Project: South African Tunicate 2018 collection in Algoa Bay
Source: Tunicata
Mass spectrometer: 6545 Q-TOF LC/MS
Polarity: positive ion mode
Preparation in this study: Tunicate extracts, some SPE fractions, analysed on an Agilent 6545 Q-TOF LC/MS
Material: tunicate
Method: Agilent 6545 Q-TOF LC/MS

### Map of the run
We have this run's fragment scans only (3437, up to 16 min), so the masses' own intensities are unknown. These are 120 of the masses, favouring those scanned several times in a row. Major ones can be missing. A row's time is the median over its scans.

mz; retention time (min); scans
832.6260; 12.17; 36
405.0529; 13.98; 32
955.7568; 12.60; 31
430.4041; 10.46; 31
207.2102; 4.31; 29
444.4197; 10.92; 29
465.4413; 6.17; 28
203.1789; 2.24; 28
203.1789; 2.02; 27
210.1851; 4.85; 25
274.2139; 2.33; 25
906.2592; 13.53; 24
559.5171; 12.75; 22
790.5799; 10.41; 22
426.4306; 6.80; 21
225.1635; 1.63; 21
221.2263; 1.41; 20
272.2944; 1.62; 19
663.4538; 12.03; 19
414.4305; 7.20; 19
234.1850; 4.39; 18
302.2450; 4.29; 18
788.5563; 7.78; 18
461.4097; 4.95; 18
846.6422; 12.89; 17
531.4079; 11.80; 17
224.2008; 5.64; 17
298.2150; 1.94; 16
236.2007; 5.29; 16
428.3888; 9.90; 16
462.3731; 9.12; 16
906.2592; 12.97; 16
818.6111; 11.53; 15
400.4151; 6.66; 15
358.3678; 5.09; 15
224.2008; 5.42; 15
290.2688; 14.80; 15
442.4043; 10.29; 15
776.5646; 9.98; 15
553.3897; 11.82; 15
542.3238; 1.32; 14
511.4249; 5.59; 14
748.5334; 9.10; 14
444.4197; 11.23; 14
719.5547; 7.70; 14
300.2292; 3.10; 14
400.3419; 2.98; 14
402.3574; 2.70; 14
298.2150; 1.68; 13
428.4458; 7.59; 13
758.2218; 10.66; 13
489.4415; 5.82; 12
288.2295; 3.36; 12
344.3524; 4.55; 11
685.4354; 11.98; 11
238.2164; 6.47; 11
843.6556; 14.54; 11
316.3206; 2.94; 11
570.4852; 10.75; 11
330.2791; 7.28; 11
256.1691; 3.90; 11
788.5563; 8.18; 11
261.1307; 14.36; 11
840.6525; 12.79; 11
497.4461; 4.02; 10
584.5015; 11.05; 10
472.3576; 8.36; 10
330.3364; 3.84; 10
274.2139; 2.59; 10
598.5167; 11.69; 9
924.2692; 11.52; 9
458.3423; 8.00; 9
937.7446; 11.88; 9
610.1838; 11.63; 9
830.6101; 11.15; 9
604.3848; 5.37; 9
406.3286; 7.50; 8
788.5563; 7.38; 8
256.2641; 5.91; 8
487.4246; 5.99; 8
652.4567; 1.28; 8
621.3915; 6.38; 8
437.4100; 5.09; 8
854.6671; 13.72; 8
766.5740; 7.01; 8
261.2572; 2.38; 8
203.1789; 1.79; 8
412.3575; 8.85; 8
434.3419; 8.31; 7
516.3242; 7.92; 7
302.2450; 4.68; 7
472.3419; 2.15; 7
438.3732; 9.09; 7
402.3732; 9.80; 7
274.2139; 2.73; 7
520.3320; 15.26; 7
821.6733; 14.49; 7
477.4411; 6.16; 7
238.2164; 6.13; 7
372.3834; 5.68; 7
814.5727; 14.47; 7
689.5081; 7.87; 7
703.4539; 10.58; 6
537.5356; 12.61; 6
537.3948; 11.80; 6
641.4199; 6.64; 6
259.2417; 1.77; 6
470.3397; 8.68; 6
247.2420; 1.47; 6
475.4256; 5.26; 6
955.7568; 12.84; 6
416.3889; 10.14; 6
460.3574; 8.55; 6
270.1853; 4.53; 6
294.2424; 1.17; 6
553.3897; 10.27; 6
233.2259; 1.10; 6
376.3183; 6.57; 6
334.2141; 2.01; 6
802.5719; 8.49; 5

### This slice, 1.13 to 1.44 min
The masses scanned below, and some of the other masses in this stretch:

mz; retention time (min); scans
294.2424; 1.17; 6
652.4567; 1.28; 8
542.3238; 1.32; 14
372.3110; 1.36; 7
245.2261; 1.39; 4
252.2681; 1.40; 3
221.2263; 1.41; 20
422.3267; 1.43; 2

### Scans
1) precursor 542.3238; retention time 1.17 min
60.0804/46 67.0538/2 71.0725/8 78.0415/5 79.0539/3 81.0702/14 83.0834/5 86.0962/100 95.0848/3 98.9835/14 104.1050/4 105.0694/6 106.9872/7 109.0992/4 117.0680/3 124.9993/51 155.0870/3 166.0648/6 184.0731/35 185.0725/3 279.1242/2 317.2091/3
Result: The ion is C28H49NO7P+. (p = 1.00). Likely class: Glycerophospholipids.
Fragment ions:
  60.0804: C3H10N+
  81.0702: C6H9+
  86.0962: C5H12N+
  98.9835: H4O4P+
  105.0694: C8H9+
  124.9993: C2H6O4P+
  166.0648: C12H8N+
  184.0731: C5H15NO4P+

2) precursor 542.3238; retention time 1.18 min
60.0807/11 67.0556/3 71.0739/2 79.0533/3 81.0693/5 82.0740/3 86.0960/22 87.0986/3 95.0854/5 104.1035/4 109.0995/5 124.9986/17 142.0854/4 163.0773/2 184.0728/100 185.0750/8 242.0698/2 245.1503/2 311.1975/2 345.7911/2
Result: The ion is C28H49NO7P+. (p = 1.00). Likely class: Glycerophospholipids.
Fragment ions:
  60.0807: C3H10N+
  81.0693: C6H9+
  86.0960: C5H12N+
  95.0854: C7H11+
  184.0728: C5H15NO4P+

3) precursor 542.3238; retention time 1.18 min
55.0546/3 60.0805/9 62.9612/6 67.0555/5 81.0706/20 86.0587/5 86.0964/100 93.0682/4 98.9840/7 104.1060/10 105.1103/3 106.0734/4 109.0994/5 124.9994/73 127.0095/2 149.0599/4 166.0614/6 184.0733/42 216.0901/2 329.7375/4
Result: Level 3: LPC 20:5 | C28H48NO7P | [M+H]+.
Fragment ions:
  60.0805: C3H10N+
  81.0706: C6H9+
  86.0964: C5H12N+
  98.9840: H4O4P+
  104.1060: C5H14NO+
  124.9994: C2H6O4P+
  184.0733: C5H15NO4P+

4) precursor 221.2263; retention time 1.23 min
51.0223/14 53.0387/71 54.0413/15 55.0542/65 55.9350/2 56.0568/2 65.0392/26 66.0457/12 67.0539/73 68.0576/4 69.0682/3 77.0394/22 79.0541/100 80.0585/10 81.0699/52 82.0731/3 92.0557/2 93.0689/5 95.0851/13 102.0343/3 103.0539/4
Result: The ion is C16H29+. (p = 0.95).
Fragment ions:
  51.0223: C4H3+
  53.0387: C4H5+
  55.0542: C4H7+
  65.0392: C5H5+
  67.0539: C5H7+
  79.0541: C6H7+
  81.0699: C6H9+
  93.0689: C7H9+
  95.0851: C7H11+

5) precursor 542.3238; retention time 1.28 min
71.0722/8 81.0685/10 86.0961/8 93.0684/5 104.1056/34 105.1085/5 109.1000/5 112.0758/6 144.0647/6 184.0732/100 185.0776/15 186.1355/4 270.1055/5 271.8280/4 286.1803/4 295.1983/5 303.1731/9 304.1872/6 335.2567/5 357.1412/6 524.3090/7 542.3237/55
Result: Level 3: LPC 20:5 | C28H48NO7P | [M+H]+. The chain is known only by its carbons and double bonds.
Fragment ions:
  86.0961: C5H12N+
  112.0758: C6H10NO+
  144.0647: C6H10NO3+
  184.0732: C5H15NO4P+
  286.1803: C18H24NO2+
  303.1731: C15H28O4P+
  335.2567: C21H35O3+
  542.3237: C28H49NO7P+ (precursor)

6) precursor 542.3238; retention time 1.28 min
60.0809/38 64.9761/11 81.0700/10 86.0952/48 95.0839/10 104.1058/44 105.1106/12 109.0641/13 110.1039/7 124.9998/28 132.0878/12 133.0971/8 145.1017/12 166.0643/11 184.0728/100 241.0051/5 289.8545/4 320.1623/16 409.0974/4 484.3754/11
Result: Lipid: LPC 20:5 (C28H48NO7P, [M+H]+).
Fragment ions:
  60.0809: C3H10N+
  81.0700: C6H9+
  109.0641: C7H9O+
  124.9998: C2H6O4P+
  145.1017: C11H13+
  166.0643: C12H8N+
  184.0728: C5H15NO4P+
  320.1623: C14H27NO5P+

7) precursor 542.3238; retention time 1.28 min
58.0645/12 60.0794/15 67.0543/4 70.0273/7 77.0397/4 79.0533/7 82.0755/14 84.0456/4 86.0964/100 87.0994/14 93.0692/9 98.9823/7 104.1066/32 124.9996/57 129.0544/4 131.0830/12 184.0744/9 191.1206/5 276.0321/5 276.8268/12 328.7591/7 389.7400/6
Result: C28H49NO7P+; most likely C28H48NO7P as [M+H]+. No structure assigned. (p = 0.78). Likely class: Glycerophospholipids.
Fragment ions:
  58.0645: C3H8N+
  67.0543: C5H7+
  79.0533: C6H7+
  86.0964: C5H12N+
  93.0692: C7H9+
  104.1066: C5H14NO+
  124.9996: C2H6O4P+
  129.0544: C6H9O3+

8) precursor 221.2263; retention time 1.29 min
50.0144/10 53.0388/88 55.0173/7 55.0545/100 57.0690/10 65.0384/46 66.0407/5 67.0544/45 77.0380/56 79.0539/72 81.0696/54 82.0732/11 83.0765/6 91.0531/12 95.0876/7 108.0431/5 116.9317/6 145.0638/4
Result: The ion is C16H29+. (p = 0.95).
Fragment ions:
  53.0388: C4H5+
  55.0545: C4H7+
  57.0690: C4H9+
  65.0384: C5H5+
  67.0544: C5H7+
  79.0539: C6H7+
  81.0696: C6H9+

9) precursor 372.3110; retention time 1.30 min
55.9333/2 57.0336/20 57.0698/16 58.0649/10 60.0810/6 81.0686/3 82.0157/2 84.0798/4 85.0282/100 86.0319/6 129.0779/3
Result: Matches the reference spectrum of CAR 14:0: C21H41NO4, ion [M+H]+. Belongs to acylcarnitine.
Fragment ions:
  57.0336: C3H5O+
  57.0698: C4H9+
  58.0649: C3H8N+
  60.0810: C3H10N+
  85.0282: C4H5O2+

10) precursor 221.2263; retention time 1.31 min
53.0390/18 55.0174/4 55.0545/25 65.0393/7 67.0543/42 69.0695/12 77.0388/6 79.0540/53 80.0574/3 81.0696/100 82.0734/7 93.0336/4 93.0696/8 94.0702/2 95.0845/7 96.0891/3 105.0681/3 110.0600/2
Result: The ion is C16H29+. (p = 0.99).
Fragment ions:
  53.0390: C4H5+
  55.0545: C4H7+
  65.0393: C5H5+
  67.0543: C5H7+
  69.0695: C5H9+
  79.0540: C6H7+
  81.0696: C6H9+
  93.0696: C7H9+
  95.0845: C7H11+

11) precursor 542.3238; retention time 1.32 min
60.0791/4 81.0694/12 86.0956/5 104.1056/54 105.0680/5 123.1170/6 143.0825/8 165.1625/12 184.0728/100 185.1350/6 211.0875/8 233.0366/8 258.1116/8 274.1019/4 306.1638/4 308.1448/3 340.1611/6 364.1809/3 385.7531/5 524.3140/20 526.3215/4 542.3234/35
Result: Level 3: LPC 20:5 | C28H48NO7P | [M+H]+.
Fragment ions:
  81.0694: C6H9+
  86.0956: C5H12N+
  123.1170: C9H15+
  184.0728: C5H15NO4P+
  233.0366: C12H10O3P+
  258.1116: C15H16NO3+
  524.3140: C28H47NO6P+ loss of H2O
  542.3234: C28H49NO7P+ (precursor)

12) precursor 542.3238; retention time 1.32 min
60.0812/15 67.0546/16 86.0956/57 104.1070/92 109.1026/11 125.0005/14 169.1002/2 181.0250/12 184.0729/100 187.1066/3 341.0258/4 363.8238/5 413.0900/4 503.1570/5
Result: Level 3: LPC 20:5 | C28H48NO7P | [M+H]+.
Fragment ions:
  60.0812: C3H10N+
  67.0546: C5H7+
  86.0956: C5H12N+
  104.1070: C5H14NO+
  125.0005: C2H6O4P+
  181.0250: C5H10O5P+
  184.0729: C5H15NO4P+

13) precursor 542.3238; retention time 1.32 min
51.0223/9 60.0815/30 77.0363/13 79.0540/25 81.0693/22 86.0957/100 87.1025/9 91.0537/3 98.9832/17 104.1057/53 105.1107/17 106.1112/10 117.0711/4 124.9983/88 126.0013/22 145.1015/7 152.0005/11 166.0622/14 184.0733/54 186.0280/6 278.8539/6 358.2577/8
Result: Fragments are those of a lysophosphatidylcholine. Mass fits LPC 20:5, C28H48NO7P, as [M+H]+.
Fragment ions:
  51.0223: C4H3+
  60.0815: C3H10N+
  79.0540: C6H7+
  81.0693: C6H9+
  86.0957: C5H12N+
  98.9832: H4O4P+
  145.1015: C11H13+
  166.0622: C5H13NO3P+
  184.0733: C5H15NO4P+

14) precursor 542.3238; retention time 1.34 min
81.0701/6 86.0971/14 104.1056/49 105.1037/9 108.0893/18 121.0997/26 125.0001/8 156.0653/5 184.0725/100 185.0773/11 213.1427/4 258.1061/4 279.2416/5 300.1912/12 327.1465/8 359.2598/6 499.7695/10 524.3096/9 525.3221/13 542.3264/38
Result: [M+H]+ of LPC 20:5, C28H48NO7P (rule-based lipid annotation).
Fragment ions:
  81.0701: C6H9+
  86.0971: C5H12N+
  125.0001: C2H6O4P+
  156.0653: C7H10NO3+
  184.0725: C5H15NO4P+
  525.3221: C28H48NO6P+•
  542.3264: C28H49NO7P+ (precursor)

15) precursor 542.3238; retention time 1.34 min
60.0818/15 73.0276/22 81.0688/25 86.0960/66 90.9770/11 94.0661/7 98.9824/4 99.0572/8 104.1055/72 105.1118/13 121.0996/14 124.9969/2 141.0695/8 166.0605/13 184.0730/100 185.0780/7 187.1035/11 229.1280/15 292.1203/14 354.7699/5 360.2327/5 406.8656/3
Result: lysophosphatidylcholine; LPC 20:5; C28H48NO7P; [M+H]+.
Fragment ions:
  73.0276: C3H5O2+
  86.0960: C5H12N+
  141.0695: C11H9+
  184.0730: C5H15NO4P+
  360.2327: C25H30NO+

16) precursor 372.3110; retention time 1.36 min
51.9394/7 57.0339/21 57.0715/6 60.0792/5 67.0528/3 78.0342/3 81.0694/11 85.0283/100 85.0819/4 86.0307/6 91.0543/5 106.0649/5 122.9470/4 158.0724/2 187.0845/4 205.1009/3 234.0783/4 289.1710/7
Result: The ion is C21H42NO4+. (p = 1.00).
Fragment ions:
  57.0339: C3H5O+
  81.0694: C6H9+
  85.0283: C4H5O2+
  91.0543: C7H7+
  106.0649: C7H8N+

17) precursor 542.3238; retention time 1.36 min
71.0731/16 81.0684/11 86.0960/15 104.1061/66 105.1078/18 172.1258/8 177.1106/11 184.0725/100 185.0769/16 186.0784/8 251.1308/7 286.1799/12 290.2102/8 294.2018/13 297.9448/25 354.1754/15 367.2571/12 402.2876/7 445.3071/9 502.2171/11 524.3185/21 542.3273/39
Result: [M+H]+ of LPC 20:5, C28H48NO7P (rule-based lipid annotation).
Fragment ions:
  86.0960: C5H12N+
  104.1061: C5H14NO+
  184.0725: C5H15NO4P+
  286.1799: C18H24NO2+
  290.2102: C18H28NO2+
  445.3071: C24H46O5P+ loss of C4H3NO2
  542.3273: C28H49NO7P+ (precursor)

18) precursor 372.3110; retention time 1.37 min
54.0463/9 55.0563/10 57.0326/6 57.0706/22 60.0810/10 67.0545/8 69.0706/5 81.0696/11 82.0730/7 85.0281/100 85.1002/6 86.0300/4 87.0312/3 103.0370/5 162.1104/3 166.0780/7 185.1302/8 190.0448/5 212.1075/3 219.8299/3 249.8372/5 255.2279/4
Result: [M+H]+ of C21H41NO4. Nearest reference: CAR 14:0; the fit is partial.
Fragment ions:
  57.0326: C3H5O+
  57.0706: C4H9+
  60.0810: C3H10N+
  81.0696: C6H9+
  85.0281: C4H5O2+

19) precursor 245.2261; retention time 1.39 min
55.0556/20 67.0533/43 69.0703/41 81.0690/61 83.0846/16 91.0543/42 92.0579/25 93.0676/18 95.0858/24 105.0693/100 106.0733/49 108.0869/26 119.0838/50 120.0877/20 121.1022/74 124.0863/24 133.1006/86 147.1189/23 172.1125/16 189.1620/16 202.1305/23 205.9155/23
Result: The ion is C18H29+.

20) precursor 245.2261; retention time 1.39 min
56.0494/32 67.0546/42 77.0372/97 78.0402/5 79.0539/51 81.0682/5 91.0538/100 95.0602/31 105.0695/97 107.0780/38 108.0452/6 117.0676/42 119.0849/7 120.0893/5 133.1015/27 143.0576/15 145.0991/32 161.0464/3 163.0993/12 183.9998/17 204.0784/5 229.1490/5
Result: The ion is C18H29+. (p = 0.95).
Fragment ions:
  67.0546: C5H7+
  79.0539: C6H7+
  91.0538: C7H7+
  105.0695: C8H9+
  119.0849: C9H11+
  133.1015: C10H13+

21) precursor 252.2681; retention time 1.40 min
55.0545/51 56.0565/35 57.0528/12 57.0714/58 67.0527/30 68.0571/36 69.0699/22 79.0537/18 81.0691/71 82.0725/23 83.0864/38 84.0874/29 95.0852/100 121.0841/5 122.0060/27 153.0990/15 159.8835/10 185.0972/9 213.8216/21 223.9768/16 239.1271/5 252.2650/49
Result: The ion is C17H34N+.

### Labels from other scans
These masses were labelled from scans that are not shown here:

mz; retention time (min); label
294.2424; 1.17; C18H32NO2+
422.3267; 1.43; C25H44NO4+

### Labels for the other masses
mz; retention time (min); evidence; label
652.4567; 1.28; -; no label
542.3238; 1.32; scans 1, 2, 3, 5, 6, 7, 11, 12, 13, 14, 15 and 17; LPC 20:5, C28H48NO7P [M+H]+
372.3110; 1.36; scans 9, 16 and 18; putatively CAR 14:0, C21H41NO4 [M+H]+
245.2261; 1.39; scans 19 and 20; probably C18H29+
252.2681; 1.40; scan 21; probably C17H34N+
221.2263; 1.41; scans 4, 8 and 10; C16H29+